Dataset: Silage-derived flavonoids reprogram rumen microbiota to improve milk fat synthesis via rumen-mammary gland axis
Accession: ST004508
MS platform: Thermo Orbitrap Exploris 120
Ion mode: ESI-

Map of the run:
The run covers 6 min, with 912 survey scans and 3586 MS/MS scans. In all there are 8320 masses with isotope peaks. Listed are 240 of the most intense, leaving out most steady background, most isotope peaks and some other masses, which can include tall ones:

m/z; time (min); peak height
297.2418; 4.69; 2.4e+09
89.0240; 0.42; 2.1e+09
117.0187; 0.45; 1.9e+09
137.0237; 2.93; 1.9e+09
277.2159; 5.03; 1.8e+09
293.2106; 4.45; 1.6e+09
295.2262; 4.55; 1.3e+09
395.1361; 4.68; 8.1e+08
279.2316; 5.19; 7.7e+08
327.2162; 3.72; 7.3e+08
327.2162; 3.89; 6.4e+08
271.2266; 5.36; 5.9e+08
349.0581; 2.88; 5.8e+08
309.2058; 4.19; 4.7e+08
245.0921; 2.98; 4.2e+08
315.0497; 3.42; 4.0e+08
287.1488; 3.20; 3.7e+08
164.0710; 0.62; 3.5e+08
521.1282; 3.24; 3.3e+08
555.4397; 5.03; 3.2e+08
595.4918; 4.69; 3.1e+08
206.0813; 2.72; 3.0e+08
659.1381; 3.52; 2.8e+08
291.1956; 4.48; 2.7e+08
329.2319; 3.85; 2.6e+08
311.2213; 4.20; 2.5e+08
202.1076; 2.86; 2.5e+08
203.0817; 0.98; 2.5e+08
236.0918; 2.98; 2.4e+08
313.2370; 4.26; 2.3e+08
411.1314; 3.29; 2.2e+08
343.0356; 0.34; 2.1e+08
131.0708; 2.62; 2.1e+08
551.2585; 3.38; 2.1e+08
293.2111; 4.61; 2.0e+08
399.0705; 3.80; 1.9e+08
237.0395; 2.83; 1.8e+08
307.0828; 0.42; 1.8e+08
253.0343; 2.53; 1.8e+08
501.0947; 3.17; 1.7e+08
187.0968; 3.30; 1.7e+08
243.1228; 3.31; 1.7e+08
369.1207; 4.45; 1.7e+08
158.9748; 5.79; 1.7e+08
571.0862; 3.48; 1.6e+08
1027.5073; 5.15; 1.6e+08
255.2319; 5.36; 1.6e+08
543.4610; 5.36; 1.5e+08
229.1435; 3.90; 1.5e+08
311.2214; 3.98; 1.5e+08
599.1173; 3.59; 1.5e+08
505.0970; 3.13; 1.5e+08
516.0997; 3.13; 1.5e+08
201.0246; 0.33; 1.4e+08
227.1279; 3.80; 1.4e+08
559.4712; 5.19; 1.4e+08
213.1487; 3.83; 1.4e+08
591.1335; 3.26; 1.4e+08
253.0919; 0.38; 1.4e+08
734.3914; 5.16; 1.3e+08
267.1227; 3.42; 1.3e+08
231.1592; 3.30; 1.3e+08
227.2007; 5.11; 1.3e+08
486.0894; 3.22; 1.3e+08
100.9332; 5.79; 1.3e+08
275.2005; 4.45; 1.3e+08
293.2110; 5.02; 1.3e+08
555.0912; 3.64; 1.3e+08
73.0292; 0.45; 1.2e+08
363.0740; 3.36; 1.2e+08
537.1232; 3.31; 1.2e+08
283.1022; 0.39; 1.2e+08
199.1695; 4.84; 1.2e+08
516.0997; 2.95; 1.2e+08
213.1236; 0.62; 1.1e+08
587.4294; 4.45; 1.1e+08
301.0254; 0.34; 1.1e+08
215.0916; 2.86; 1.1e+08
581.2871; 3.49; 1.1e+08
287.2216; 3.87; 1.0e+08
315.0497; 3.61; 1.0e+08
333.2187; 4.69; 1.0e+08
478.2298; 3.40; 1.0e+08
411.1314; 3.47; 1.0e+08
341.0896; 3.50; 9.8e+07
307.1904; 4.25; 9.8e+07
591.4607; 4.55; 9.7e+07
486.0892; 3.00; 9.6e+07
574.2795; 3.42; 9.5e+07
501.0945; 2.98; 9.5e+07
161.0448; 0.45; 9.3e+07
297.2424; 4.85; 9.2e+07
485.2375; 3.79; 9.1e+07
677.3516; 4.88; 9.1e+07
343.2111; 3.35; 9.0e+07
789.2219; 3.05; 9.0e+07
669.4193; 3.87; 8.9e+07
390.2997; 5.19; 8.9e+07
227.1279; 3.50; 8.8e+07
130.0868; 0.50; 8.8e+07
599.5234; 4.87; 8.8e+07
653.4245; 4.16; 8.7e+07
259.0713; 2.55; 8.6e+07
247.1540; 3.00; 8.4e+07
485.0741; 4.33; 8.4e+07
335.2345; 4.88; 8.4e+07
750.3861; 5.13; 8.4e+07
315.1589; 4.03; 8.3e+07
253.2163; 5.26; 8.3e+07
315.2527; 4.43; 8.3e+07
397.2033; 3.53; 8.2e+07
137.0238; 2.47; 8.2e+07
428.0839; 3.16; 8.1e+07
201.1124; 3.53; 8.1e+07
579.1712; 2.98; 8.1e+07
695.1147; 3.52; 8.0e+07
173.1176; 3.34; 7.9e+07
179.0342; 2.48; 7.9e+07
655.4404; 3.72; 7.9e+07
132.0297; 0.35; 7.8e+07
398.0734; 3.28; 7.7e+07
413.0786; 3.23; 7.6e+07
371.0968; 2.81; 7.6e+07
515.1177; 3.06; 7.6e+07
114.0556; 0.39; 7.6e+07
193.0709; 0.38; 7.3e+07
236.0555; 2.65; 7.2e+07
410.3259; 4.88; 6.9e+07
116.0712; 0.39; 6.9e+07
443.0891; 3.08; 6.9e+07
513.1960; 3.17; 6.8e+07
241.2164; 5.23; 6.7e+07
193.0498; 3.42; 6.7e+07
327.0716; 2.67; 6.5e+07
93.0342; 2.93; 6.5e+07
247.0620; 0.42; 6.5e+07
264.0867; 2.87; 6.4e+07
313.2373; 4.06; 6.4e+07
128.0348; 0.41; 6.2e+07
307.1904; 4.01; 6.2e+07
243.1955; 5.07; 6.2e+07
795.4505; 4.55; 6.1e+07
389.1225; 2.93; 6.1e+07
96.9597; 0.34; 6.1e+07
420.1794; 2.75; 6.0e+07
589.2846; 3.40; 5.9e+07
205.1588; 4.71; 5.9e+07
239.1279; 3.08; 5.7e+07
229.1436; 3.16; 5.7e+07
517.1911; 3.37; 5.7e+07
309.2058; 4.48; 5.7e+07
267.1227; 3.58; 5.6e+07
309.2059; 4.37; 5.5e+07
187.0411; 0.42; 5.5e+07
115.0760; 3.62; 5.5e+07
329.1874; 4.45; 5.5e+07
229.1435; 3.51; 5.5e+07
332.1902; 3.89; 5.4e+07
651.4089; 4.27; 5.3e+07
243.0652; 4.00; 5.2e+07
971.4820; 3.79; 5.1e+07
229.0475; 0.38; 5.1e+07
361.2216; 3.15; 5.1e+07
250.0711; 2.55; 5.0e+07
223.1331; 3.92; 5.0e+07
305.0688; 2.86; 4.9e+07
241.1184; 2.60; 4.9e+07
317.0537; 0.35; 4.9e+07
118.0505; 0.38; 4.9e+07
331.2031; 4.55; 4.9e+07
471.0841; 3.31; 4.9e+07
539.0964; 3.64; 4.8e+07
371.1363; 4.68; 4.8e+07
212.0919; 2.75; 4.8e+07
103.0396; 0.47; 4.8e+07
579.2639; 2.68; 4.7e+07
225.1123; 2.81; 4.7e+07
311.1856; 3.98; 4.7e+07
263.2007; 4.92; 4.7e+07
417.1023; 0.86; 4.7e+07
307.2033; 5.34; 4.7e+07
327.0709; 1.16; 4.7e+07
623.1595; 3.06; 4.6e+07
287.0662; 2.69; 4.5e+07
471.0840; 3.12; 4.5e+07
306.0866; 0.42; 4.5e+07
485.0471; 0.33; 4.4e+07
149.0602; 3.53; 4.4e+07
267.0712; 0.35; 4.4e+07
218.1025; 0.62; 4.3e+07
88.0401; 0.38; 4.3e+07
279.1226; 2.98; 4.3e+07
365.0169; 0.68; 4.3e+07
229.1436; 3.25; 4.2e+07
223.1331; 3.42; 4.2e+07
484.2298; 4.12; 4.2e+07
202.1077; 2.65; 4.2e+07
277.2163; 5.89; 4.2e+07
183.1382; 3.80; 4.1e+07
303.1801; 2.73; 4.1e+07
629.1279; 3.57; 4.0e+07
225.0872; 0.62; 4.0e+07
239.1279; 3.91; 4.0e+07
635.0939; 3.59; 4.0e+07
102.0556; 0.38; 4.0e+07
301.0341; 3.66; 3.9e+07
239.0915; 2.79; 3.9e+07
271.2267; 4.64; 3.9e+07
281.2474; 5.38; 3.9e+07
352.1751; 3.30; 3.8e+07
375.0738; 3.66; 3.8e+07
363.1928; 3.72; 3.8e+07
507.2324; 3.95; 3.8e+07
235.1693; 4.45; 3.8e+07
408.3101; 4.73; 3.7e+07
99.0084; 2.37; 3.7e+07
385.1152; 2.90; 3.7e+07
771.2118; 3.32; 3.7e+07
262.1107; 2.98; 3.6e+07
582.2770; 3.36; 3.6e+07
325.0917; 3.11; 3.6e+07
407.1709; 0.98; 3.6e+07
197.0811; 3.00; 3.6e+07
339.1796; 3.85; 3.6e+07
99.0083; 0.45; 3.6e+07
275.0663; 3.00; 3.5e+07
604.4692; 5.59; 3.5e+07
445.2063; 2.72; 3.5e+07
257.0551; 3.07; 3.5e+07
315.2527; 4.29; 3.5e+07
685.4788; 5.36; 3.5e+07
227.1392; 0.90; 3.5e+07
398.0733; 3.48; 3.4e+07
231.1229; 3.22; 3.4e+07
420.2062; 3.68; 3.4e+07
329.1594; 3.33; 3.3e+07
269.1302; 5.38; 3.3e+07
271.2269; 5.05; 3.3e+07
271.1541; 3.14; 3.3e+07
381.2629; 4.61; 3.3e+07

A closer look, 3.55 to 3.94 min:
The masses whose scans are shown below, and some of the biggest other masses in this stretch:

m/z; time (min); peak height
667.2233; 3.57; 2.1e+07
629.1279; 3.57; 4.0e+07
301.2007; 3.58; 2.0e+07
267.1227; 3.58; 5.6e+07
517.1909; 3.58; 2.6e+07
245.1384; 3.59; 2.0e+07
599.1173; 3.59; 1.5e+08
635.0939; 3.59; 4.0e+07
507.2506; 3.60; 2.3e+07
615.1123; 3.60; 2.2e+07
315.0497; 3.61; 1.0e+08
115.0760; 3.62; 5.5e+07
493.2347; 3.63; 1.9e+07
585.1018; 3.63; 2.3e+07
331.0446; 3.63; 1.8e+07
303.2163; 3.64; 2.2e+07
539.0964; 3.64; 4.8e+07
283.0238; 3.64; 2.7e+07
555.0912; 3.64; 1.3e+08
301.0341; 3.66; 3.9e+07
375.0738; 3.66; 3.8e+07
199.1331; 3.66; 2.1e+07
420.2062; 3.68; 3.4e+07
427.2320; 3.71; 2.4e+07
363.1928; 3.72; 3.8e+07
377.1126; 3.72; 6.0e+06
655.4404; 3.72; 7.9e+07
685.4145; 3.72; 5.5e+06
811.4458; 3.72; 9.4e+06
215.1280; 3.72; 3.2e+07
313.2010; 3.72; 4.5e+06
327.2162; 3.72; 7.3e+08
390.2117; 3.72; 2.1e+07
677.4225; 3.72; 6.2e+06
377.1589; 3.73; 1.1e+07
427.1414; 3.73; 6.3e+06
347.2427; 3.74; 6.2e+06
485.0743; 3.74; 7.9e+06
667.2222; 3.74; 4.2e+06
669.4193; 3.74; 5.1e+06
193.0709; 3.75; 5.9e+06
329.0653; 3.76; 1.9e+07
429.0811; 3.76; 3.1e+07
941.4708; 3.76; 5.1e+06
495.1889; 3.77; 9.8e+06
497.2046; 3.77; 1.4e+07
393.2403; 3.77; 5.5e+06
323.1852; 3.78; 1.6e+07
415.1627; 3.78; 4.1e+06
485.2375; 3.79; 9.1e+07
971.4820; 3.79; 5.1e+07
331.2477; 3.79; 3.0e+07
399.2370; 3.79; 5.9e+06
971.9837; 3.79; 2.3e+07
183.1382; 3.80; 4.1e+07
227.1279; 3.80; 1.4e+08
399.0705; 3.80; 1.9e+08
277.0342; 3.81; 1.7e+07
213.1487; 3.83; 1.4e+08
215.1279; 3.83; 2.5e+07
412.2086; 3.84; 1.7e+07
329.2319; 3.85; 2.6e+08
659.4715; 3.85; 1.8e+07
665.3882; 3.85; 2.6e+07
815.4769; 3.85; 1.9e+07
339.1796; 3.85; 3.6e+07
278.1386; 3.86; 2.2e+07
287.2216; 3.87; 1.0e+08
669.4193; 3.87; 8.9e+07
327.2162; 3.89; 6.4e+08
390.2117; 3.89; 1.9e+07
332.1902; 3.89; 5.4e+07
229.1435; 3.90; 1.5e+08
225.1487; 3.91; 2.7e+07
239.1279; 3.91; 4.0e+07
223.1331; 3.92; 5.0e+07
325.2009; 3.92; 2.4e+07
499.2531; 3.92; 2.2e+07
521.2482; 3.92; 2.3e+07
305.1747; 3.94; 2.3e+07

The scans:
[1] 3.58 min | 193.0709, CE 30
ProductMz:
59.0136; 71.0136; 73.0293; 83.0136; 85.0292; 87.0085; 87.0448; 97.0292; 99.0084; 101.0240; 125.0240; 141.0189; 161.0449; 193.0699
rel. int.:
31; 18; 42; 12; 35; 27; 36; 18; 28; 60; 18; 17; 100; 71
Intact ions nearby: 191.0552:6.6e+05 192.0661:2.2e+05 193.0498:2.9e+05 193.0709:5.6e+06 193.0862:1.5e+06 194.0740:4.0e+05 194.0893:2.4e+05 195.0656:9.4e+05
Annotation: Formula C7H14O6, ion [M-H]-. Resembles Quebrachitol (COC1C(O)C(O)C(O)C(O)C1O) but not peak for peak; possibly an isomer. Stereochemistry is not determined.
Peaks:
  m/z 59.0136 C2H3O2-
  m/z 71.0136 C3H3O2-
  m/z 73.0293 C3H5O2-
  m/z 83.0136 C4H3O2-
  m/z 85.0292 C4H5O2-
  m/z 87.0085 C3H3O3-
  m/z 97.0292 C5H5O2-
  m/z 99.0084 C4H3O3-
  m/z 101.0240 C4H5O3- loss of C3H8O3
  m/z 125.0240 C6H5O3-
  m/z 141.0189 C6H5O4-
  m/z 161.0449 C6H9O5- loss of CH4O
  m/z 193.0699 C7H13O6- precursor

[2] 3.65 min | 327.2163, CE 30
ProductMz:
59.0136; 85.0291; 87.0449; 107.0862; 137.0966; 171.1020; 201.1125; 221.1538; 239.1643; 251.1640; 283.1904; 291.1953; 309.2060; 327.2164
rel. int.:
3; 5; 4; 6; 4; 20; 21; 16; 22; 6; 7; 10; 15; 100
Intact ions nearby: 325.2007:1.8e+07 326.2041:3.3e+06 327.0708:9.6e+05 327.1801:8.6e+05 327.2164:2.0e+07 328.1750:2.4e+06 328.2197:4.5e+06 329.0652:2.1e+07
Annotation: Ion formula C18H31O5-; adduct and structure open. Estimated probability 1.00. Likely class: Fatty Acyls.
Peaks:
  m/z 59.0136 C2H3O2-
  m/z 85.0291 C4H5O2-
  m/z 87.0449 C4H7O2-
  m/z 107.0862 C8H11-
  m/z 137.0966 C9H13O-
  m/z 171.1020 C9H15O3-
  m/z 201.1125 C10H17O4-
  m/z 221.1538 C14H21O2-
  m/z 239.1643 C14H23O3- loss of C4H8O2
  m/z 251.1640 C15H23O3- loss of C3H8O2
  m/z 283.1904 C16H27O4- loss of C2H4O
  m/z 291.1953 C18H27O3- loss of 2 H2O
  m/z 309.2060 C18H29O4- loss of H2O
  m/z 327.2164 C18H31O5- precursor

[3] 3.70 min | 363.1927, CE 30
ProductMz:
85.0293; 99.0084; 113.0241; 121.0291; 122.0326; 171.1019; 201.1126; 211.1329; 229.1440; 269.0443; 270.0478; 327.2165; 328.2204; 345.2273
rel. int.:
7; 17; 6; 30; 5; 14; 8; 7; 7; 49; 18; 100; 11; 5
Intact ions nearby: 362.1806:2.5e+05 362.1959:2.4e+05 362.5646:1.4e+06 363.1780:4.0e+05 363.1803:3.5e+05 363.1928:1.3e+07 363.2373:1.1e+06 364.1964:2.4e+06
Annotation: Comes out with scan 2, and the two masses fit one molecule, C18H32O5, as [M-H]- there and [M+Cl]- here. Tentatively the lipid FA 18:2;O3 (C18H32O5, [M+Cl]-). Another ion of the same compound would help confirm this. Estimated probability 0.50.
Peaks:
  m/z 85.0293 C4H5O2-
  m/z 99.0084 C4H3O3-
  m/z 113.0241 C5H5O3-
  m/z 121.0291 C7H5O2-
  m/z 171.1019 C9H15O3-
  m/z 201.1126 C10H17O4-
  m/z 211.1329 C12H19O3-
  m/z 229.1440 C12H21O4-
  m/z 327.2165 C18H31O5- loss of HCl

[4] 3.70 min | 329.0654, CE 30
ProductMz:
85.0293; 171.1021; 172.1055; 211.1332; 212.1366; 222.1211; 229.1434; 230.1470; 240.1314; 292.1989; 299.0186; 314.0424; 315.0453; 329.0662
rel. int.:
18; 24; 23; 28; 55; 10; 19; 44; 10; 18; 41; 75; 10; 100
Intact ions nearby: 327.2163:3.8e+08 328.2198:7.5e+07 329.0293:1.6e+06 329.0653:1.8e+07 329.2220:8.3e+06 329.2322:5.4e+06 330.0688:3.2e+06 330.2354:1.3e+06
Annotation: C17H13O7-; most likely C17H14O7 as [M-H]-. No structure assigned.

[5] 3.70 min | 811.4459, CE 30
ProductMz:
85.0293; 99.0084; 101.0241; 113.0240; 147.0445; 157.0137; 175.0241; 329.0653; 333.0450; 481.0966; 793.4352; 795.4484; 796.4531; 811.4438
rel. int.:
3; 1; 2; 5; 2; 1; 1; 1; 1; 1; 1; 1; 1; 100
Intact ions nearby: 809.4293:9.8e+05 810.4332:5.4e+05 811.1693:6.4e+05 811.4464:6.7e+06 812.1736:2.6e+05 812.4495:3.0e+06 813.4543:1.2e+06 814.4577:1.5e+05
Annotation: C42H67O15-; most likely C42H68O15 as [M-H]-. No structure assigned. Estimated probability 0.87.
Peaks:
  m/z 85.0293 C4H5O2-
  m/z 99.0084 C4H3O3-
  m/z 101.0241 C4H5O3-
  m/z 113.0240 C5H5O3-
  m/z 147.0445 C9H7O2-
  m/z 157.0137 C6H5O5-
  m/z 175.0241 C6H7O6-
  m/z 329.0653 C17H13O7-
  m/z 333.0450 C12H13O11-
  m/z 793.4352 C42H65O14- loss of H2O
  m/z 811.4438 C42H67O15- precursor

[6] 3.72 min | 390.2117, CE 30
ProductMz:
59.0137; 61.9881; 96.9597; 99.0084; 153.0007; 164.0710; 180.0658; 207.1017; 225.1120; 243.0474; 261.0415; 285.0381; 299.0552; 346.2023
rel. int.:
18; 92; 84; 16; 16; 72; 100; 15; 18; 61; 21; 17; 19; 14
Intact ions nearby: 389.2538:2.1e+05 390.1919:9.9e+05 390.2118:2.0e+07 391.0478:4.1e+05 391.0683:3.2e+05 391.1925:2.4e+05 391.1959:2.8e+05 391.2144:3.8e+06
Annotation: Comes out with scan 3, and together they fit one molecule, C18H32O5, as [M+Cl]- there and [M+NO3]- here. Going by this scan only: Low-mass fragments fit 99.0084 C4H3O3-, 59.0137 C2H3O2-.

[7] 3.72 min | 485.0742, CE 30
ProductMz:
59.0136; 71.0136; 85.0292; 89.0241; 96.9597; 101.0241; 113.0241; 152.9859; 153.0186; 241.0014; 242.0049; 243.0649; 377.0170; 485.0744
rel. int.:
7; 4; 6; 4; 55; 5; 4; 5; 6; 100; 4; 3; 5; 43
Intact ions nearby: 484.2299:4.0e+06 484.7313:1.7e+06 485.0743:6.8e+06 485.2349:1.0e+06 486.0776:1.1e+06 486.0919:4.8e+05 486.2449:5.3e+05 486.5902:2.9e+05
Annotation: C20H21O12S-; most likely C20H22O12S as [M-H]-. No structure assigned. Estimated probability 0.97.
Peaks:
  m/z 59.0136 C2H3O2-
  m/z 85.0292 C4H5O2-
  m/z 89.0241 C3H5O3-
  m/z 96.9597 HO4S-
  m/z 101.0241 C4H5O3-
  m/z 113.0241 C5H5O3-
  m/z 152.9859 C3H5O5S-
  m/z 153.0186 C7H5O4-
  m/z 241.0014 C6H9O8S-
  m/z 377.0170 C13H13O11S-
  m/z 485.0744 C20H21O12S- precursor

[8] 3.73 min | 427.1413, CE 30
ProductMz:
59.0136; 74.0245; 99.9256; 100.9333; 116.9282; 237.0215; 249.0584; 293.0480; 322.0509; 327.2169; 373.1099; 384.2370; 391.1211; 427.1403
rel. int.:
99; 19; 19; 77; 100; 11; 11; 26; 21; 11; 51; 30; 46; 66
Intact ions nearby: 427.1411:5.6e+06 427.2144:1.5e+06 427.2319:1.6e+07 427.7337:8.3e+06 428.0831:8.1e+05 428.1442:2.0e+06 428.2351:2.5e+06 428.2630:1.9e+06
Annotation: Mass differences fit 2 H2O to 391.1211, 3 H2O to 373.1099. Low-mass fragments fit 74.0245 C2H4NO2-, 59.0136 C2H3O2-. The spectrum may be mixed.

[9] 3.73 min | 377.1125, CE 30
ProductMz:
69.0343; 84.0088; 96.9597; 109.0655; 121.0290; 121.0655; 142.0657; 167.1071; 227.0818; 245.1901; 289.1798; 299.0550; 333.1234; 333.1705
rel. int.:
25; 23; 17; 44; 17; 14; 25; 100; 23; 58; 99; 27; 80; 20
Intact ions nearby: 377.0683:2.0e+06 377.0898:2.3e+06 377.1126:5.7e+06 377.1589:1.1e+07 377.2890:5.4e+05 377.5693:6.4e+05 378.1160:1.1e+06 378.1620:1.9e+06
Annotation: Mass differences fit CO2 to 333.1234. Low-mass fragments fit 167.1071 C10H15O2-, 142.0657 C10H8N-, 121.0655 C8H9O-, 109.0655 C7H9O-, 84.0088 C3H2NO2-, 69.0343 C4H5O-. The spectrum may be mixed.

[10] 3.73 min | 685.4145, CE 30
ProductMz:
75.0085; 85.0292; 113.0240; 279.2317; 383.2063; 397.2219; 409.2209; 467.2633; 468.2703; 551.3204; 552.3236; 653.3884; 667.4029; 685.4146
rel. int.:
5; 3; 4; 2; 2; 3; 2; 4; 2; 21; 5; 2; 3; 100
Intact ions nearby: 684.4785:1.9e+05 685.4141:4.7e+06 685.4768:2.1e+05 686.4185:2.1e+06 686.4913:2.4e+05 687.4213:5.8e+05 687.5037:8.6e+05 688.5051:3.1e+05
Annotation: Tentative composition C36H61O12-. Another ion of the same compound would help confirm this. Estimated probability 0.56.
Peaks:
  m/z 75.0085 C2H3O3-
  m/z 85.0292 C4H5O2-
  m/z 113.0240 C5H5O3-
  m/z 279.2317 C18H31O2-
  m/z 383.2063 C20H31O7-
  m/z 397.2219 C21H33O7-
  m/z 409.2209 C22H33O7-
  m/z 467.2633 C25H39O8-
  m/z 551.3204 C30H47O9-
  m/z 653.3884 C35H57O11- loss of CH4O
  m/z 667.4029 C36H59O11- loss of H2O
  m/z 685.4146 C36H61O12- precursor

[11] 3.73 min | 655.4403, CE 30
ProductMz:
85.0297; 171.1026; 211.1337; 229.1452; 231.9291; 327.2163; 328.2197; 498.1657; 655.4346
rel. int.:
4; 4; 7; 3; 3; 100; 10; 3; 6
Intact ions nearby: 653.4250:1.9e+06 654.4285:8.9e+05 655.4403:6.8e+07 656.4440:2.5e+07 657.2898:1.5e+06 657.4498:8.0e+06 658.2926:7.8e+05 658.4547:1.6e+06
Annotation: Appears at about the same time as scan 3, and together they fit one molecule, C18H32O5, as [M+Cl]- there and [2M-H]- here. The ion is then C36H63O10-.
Peaks:
  m/z 171.1026 C9H15O3-
  m/z 211.1337 C12H19O3-
  m/z 327.2163 C18H31O5-
  m/z 655.4346 C36H63O10- precursor

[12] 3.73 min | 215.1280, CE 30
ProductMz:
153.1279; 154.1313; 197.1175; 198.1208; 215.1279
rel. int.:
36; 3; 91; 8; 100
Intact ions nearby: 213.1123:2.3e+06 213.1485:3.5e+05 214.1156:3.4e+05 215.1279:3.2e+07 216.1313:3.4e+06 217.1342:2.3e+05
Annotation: Ion formula C11H19O4-; adduct and structure open. Estimated probability 1.00.
Peaks:
  m/z 153.1279 C10H17O- loss of CH2O3
  m/z 197.1175 C11H17O3- loss of H2O
  m/z 215.1279 C11H19O4- precursor

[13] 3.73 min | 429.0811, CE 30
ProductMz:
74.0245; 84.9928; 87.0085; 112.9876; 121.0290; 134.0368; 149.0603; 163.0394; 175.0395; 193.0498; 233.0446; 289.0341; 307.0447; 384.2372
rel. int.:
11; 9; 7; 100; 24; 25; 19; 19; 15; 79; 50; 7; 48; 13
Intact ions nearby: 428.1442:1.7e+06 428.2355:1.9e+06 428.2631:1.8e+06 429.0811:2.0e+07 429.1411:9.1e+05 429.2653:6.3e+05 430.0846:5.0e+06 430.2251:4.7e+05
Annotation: C21H17O10-; most likely C21H18O10 as [M-H]-. No structure assigned. Estimated probability 1.00.
Peaks:
  m/z 84.9928 C3HO3-
  m/z 87.0085 C3H3O3-
  m/z 112.9876 C4HO4-
  m/z 121.0290 C7H5O2-
  m/z 134.0368 C8H6O2-•
  m/z 149.0603 C9H9O2-
  m/z 163.0394 C9H7O3-
  m/z 175.0395 C10H7O3-
  m/z 193.0498 C10H9O4-
  m/z 233.0446 C12H9O5-
  m/z 289.0341 C14H9O7-
  m/z 307.0447 C14H11O8-

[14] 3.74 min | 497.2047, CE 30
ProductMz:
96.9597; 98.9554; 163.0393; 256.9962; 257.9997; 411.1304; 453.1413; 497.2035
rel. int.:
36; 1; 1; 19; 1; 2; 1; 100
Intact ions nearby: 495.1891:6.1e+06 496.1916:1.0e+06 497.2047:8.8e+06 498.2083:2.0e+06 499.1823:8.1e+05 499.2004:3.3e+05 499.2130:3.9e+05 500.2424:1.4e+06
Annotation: Candidate ion formulas, none certain: C21H37O11S-, score 0.52. If C21H37O11S-: assigned product ions: 411.1304 C16H27O10S-, 256.9962 C6H9O9S-, 96.9597 HO4S-.

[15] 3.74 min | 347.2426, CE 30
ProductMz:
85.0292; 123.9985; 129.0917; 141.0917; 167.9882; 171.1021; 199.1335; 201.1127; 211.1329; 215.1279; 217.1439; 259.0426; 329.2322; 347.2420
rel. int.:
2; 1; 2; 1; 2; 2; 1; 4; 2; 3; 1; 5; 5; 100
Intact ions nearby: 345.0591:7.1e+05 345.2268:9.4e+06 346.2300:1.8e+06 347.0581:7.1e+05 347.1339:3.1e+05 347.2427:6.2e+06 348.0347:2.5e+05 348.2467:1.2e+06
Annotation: Ion formula C18H35O6-; adduct and structure open. Estimated probability 1.00.
Peaks:
  m/z 85.0292 C4H5O2-
  m/z 129.0917 C7H13O2-
  m/z 141.0917 C8H13O2-
  m/z 171.1021 C9H15O3-
  m/z 199.1335 C11H19O3-
  m/z 201.1127 C10H17O4-
  m/z 215.1279 C11H19O4-
  m/z 217.1439 C11H21O4-
  m/z 329.2322 C18H33O5- loss of H2O
  m/z 347.2420 C18H35O6- precursor

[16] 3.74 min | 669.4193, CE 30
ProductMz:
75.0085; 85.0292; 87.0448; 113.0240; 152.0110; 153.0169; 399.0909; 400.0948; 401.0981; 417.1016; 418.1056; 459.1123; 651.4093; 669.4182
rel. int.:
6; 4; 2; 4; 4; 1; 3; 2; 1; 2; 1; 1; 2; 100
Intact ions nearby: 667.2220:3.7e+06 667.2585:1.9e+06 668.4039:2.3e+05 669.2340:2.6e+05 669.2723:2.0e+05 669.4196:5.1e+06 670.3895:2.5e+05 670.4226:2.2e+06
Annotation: C36H61O11-; most likely C36H62O11 as [M-H]-. No structure assigned. A better scan would help confirm this. Estimated probability 0.76.
Peaks:
  m/z 75.0085 C2H3O3-
  m/z 85.0292 C4H5O2-
  m/z 87.0448 C4H7O2-
  m/z 113.0240 C5H5O3-
  m/z 152.0110 C7H4O4-•
  m/z 651.4093 C36H59O10- loss of H2O
  m/z 669.4182 C36H61O11- precursor

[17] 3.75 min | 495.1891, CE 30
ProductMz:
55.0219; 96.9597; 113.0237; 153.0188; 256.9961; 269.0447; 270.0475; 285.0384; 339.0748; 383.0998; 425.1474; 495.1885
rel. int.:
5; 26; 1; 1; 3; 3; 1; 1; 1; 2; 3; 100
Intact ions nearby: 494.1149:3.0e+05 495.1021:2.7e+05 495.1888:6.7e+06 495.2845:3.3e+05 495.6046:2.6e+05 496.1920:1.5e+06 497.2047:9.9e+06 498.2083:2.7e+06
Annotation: Tentative composition C21H35O11S-. Estimated probability 0.83.
Peaks:
  m/z 96.9597 HO4S-
  m/z 256.9961 C6H9O9S-
  m/z 269.0447 C15H9O5-
  m/z 383.0998 C14H23O10S-
  m/z 425.1474 C17H29O10S- loss of C4H6O
  m/z 495.1885 C21H35O11S- precursor

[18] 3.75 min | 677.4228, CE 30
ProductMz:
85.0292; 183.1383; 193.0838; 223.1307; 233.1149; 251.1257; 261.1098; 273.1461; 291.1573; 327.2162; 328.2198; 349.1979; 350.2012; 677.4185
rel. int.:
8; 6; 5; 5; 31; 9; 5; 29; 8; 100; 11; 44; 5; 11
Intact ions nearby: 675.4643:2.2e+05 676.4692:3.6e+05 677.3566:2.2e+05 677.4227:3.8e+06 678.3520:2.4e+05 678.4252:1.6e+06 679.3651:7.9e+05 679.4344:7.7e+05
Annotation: Elutes with scan 3, and together they fit one molecule, C18H32O5, as [M+Cl]- there and [2M+Na-2H]- here. That would make the ion C36H62NaO10-.
Peaks:
  m/z 85.0292 C4H5O2-
  m/z 183.1383 C11H19O2-
  m/z 193.0838 C9H14NaO3-
  m/z 223.1307 C11H20NaO3-
  m/z 233.1149 C12H18NaO3-
  m/z 251.1257 C12H20NaO4-
  m/z 261.1098 C13H18NaO4-
  m/z 273.1461 C15H22NaO3-
  m/z 291.1573 C15H24NaO4-
  m/z 327.2162 C18H31O5-
  m/z 349.1979 C18H30NaO5-
  m/z 677.4185 C36H62NaO10- precursor

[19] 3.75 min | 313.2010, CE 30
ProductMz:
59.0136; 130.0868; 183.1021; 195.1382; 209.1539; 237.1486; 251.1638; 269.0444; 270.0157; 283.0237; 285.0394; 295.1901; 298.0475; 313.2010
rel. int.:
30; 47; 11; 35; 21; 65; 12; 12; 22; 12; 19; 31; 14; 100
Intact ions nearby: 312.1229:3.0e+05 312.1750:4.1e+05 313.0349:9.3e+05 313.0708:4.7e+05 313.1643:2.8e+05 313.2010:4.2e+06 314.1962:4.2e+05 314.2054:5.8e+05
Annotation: C17H29O5-; most likely C17H30O5 as [M-H]-. No structure assigned. Estimated probability 0.78.
Peaks:
  m/z 59.0136 C2H3O2-
  m/z 183.1021 C10H15O3-
  m/z 195.1382 C12H19O2-
  m/z 209.1539 C13H21O2-
  m/z 237.1486 C14H21O3- loss of C3H8O2
  m/z 251.1638 C15H23O3- loss of C2H6O2
  m/z 295.1901 C17H27O4- loss of H2O
  m/z 313.2010 C17H29O5- precursor

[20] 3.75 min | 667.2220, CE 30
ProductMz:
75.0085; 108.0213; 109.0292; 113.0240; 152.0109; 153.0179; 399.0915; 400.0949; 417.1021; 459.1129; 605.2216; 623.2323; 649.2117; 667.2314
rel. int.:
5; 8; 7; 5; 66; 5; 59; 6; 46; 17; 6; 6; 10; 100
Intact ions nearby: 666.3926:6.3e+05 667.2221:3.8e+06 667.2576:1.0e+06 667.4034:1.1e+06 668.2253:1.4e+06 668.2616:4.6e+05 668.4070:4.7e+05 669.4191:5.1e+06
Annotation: Candidate ion formulas, none certain: C39H34F3N2O3S-, score 0.44. Mass differences fit H2O to 649.2117. Low-mass fragments fit 113.0240 C5H5O3-, 109.0292 C6H5O2-, 75.0085 C2H3O3-.

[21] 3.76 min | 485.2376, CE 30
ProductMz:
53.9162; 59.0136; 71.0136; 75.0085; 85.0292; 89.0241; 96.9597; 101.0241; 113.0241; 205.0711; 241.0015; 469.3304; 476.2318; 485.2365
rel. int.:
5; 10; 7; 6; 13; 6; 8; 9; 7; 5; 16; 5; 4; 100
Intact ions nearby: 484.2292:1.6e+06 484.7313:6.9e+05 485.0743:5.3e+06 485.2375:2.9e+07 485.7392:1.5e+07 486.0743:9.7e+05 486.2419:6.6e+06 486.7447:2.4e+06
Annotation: Reads as multiply charged ion. Another ion of the same compound would help confirm this. Estimated probability 0.90.

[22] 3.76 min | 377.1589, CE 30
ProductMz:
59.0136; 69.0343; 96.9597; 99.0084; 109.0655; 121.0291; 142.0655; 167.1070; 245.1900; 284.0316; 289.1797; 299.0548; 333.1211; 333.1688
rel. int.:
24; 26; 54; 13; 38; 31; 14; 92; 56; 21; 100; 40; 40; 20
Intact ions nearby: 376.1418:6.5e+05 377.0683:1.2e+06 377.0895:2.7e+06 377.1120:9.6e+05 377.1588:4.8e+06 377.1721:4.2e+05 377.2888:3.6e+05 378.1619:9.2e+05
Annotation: C20H25O7-; most likely C20H26O7 as [M-H]-. No structure assigned. Estimated probability 0.96.
Peaks:
  m/z 59.0136 C2H3O2-
  m/z 69.0343 C4H5O-
  m/z 99.0084 C4H3O3-
  m/z 109.0655 C7H9O-
  m/z 121.0291 C7H5O2-
  m/z 167.1070 C10H15O2-
  m/z 245.1900 C17H25O-
  m/z 289.1797 C18H25O3- loss of C2O4
  m/z 333.1688 C19H25O5- loss of CO2

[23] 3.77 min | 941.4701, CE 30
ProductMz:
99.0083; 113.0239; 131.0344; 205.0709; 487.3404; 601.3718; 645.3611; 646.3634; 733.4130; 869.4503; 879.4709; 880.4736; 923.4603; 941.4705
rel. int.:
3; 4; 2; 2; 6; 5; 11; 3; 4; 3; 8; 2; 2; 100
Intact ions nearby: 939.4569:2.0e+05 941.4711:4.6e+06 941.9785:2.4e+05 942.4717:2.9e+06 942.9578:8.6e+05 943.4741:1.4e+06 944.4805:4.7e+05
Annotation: Tentatively CC1OC(OC2C(OC3C(OC4CCC5(C)C(CCC6(C)C5CC=C5C7CC(C)(C(=O)O)CC(O)C7(C)CCC56C)C4(C)CO)OC(C(=O)O)C(O)C3O)OCC(O)C2O)C(O)C(O)C1O or a related isomer (C47H74O19, [M-H]-). Estimated probability 0.52.
Ranked candidates for C47H74O19 [M-H]-:
  CC1OC(OC2C(OC3C(OC4CCC5(C)C(CCC6(C)C5CC=C5C7CC(C)(C(=O)O)CC(O)C7(C)CCC56C)C4(C)CO)OC(C(=O)O)C(O)C3O)OCC(O)C2O)C(O)C(O)C1O 13%
  other 87%
Peaks:
  m/z 99.0083 C4H3O3-
  m/z 113.0239 C5H5O3-
  m/z 131.0344 C5H7O4-
  m/z 205.0709 C8H13O6-
  m/z 487.3404 C30H47O5-
  m/z 601.3718 C35H53O8-
  m/z 645.3611 C36H53O10-
  m/z 733.4130 C40H61O12-
  m/z 869.4503 C44H69O17- loss of C3H4O2
  m/z 879.4709 C46H71O16- loss of CH2O3
  m/z 923.4603 C47H71O18- loss of H2O
  m/z 941.4705 C47H73O19- precursor

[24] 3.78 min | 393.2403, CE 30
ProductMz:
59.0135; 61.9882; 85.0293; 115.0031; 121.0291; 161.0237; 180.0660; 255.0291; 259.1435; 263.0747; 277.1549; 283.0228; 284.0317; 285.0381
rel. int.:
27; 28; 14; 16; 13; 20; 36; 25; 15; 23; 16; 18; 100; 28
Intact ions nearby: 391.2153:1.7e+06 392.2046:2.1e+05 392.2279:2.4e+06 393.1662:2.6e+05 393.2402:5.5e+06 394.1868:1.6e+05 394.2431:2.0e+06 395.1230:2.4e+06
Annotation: Low-mass fragments fit 115.0031 C4H3O4-, 85.0293 C4H5O2-, 59.0135 C2H3O2-.

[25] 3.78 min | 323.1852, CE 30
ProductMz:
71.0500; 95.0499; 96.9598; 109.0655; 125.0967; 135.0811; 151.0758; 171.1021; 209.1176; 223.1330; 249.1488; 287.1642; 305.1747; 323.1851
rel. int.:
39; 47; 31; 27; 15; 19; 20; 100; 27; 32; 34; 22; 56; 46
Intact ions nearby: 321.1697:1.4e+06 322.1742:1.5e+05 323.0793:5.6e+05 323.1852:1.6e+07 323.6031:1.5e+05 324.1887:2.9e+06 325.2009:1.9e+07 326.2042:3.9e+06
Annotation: Ion formula C18H27O5-; adduct and structure open. Estimated probability 1.00.
Peaks:
  m/z 71.0500 C4H7O-
  m/z 95.0499 C6H7O-
  m/z 109.0655 C7H9O-
  m/z 125.0967 C8H13O-
  m/z 135.0811 C9H11O-
  m/z 151.0758 C9H11O2-
  m/z 171.1021 C9H15O3-
  m/z 209.1176 C12H17O3-
  m/z 223.1330 C13H19O3-
  m/z 249.1488 C15H21O3- loss of C3H6O2
  m/z 287.1642 C18H23O3- loss of 2 H2O
  m/z 305.1747 C18H25O4- loss of H2O
  m/z 323.1851 C18H27O5- precursor

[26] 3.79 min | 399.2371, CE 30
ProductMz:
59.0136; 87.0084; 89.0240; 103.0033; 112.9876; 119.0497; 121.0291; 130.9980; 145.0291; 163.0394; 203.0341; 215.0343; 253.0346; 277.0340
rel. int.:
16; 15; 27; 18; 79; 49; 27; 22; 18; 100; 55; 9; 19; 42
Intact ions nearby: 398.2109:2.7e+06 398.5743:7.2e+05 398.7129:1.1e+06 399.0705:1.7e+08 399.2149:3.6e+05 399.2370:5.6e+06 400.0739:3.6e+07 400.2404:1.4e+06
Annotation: Tentative composition C21H35O7-. Estimated probability 0.76. The spectrum may be mixed.
Peaks:
  m/z 59.0136 C2H3O2-
  m/z 87.0084 C3H3O3-
  m/z 89.0240 C3H5O3-
  m/z 103.0033 C3H3O4-
  m/z 112.9876 C4HO4-
  m/z 119.0497 C8H7O-
  m/z 121.0291 C7H5O2-
  m/z 130.9980 C4H3O5-
  m/z 145.0291 C9H5O2-
  m/z 163.0394 C9H7O3-
  m/z 203.0341 C11H7O4-

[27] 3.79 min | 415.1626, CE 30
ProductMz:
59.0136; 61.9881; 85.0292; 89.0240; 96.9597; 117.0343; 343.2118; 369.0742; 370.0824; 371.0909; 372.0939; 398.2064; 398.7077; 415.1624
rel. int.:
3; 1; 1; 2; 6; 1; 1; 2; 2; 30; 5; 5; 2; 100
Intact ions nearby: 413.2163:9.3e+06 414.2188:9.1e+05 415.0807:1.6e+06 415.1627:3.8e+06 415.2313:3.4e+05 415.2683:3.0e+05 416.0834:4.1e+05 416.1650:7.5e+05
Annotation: Low-mass fragments fit 89.0240 C3H5O3-, 59.0136 C2H3O2-.

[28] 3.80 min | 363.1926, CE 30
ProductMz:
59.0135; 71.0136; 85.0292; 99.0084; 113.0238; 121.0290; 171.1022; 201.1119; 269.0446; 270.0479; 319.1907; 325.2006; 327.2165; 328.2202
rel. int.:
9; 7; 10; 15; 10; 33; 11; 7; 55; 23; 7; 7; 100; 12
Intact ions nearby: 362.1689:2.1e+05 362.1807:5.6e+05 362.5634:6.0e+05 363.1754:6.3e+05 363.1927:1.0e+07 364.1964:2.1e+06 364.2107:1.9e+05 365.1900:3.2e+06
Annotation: Appears at about the same time as scan 2, and the two masses fit one molecule, C18H32O5, as [M-H]- there and [M+Cl]- here. Tentatively the lipid FA 18:2;O3 (C18H32O5, [M+Cl]-). Another ion of the same compound would help confirm this. Estimated probability 0.63.
Peaks:
  m/z 59.0135 C2H3O2-
  m/z 71.0136 C3H3O2-
  m/z 85.0292 C4H5O2-
  m/z 99.0084 C4H3O3-
  m/z 113.0238 C5H5O3-
  m/z 121.0290 C7H5O2-
  m/z 171.1022 C9H15O3-
  m/z 201.1119 C10H17O4-
  m/z 327.2165 C18H31O5- loss of HCl

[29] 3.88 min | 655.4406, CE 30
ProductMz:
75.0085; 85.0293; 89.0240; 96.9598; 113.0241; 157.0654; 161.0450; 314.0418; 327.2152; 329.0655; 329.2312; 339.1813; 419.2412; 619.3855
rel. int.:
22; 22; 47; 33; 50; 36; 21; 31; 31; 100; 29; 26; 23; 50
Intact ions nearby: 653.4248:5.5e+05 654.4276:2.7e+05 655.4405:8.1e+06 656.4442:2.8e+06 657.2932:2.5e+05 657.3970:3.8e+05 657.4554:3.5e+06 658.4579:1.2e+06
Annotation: Elutes with scan 3, and the two masses fit one molecule, C18H32O5, as [M+Cl]- there and [2M-H]- here. That would make the ion C36H63O10-.

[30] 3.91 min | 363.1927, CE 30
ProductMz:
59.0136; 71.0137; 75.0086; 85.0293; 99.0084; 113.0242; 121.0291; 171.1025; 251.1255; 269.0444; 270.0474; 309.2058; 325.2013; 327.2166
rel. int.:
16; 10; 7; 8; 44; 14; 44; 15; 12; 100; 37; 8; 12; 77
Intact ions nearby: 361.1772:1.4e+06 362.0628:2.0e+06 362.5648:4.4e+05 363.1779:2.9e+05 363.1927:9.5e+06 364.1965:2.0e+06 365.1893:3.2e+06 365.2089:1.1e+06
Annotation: This mass peaks at the same time as that of scan 2, and the two masses fit one molecule, C18H32O5, as [M-H]- there and [M+Cl]- here. The ion is then C18H32ClO5-.
Peaks:
  m/z 59.0136 C2H3O2-
  m/z 71.0137 C3H3O2-
  m/z 75.0086 C2H3O3-
  m/z 85.0293 C4H5O2-
  m/z 99.0084 C4H3O3-
  m/z 113.0242 C5H5O3-
  m/z 121.0291 C7H5O2-
  m/z 171.1025 C9H15O3-
  m/z 309.2058 C18H29O4-
  m/z 327.2166 C18H31O5- loss of HCl

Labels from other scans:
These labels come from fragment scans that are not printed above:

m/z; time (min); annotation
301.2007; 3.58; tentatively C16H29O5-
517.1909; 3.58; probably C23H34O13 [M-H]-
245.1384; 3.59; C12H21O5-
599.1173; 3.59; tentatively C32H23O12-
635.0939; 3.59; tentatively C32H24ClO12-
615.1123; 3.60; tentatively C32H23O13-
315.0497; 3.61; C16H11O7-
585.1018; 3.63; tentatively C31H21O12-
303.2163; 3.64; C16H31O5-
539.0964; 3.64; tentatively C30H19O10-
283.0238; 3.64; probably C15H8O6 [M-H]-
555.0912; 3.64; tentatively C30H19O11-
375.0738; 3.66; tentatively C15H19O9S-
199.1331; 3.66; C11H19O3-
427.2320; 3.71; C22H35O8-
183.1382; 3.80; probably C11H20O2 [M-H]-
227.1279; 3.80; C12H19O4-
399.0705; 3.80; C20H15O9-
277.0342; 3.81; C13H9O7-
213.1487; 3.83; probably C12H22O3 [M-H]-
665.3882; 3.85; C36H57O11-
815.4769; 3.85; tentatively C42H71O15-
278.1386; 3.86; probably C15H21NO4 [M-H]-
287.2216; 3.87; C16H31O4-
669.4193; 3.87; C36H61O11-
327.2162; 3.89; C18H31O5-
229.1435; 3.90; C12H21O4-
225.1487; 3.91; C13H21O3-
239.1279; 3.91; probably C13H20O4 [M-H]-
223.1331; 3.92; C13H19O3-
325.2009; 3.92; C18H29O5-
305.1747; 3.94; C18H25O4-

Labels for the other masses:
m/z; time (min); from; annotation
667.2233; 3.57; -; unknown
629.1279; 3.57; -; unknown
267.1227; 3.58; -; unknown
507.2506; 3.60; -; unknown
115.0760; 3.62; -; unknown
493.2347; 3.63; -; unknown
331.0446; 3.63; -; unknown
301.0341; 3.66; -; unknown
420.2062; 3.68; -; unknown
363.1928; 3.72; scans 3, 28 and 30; tentatively FA 18:2;O3, C18H32O5 [M+Cl]-
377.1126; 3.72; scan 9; unknown
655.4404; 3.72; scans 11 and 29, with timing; probably [2M-H]- of the molecule that gives 363.1928 (tentatively FA 18:2;O3)
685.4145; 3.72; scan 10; tentatively C36H61O12-
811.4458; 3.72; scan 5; probably C42H68O15 [M-H]-
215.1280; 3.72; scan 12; C11H19O4-
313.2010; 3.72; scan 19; probably C17H30O5 [M-H]-
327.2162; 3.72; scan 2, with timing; probably [M-H]- of the molecule that gives 363.1928 (tentatively FA 18:2;O3)
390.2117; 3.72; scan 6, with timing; probably [M+NO3]- of the molecule that gives 363.1928 (tentatively FA 18:2;O3)
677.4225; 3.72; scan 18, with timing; probably [2M+Na-2H]- of the molecule that gives 363.1928 (tentatively FA 18:2;O3)
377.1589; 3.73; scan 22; probably C20H26O7 [M-H]-
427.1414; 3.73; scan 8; unknown
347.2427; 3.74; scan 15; C18H35O6-
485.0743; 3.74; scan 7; probably C20H22O12S [M-H]-
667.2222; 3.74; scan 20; unknown
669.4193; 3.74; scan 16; probably C36H62O11 [M-H]-
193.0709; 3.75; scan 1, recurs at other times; tentatively Quebrachitol or an isomer, C7H14O6 [M-H]- (perhaps background, or a peak's tail)
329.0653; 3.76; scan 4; probably C17H14O7 [M-H]-
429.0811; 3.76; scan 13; probably C21H18O10 [M-H]-
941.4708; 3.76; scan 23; tentatively CC1OC(OC2C(OC3C(OC4CCC5(C)C(CCC6(C)C5CC=C5C7CC(C)(C(=O)O)CC(O)C7(C)CCC56C)C4(C)CO)OC(C(=O)O)C(O)C3O)OCC(O)C2O)C(O)C(O)C1O or an isomer, C47H74O19 [M-H]-
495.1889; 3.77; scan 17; tentatively C21H35O11S-
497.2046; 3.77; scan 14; unknown
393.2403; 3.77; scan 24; unknown
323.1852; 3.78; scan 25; C18H27O5-
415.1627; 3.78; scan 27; unknown
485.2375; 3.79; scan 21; probably a multiply charged ion
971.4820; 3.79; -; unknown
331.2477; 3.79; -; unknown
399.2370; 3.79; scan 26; tentatively C21H35O7- (the spectrum may be mixed)
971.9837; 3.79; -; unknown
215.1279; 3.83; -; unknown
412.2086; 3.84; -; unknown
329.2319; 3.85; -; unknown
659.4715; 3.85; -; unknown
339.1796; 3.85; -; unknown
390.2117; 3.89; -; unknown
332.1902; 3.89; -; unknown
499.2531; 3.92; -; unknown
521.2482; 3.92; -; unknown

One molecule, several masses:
- At 3.72 min, 5 masses probably come from one molecule, tentatively FA 18:2;O3 (C18H32O5): 363.1928 [M+Cl]-, 327.2162 [M-H]-, 390.2117 [M+NO3]-, 655.4404 [2M-H]- and 677.4225 [2M+Na-2H]-.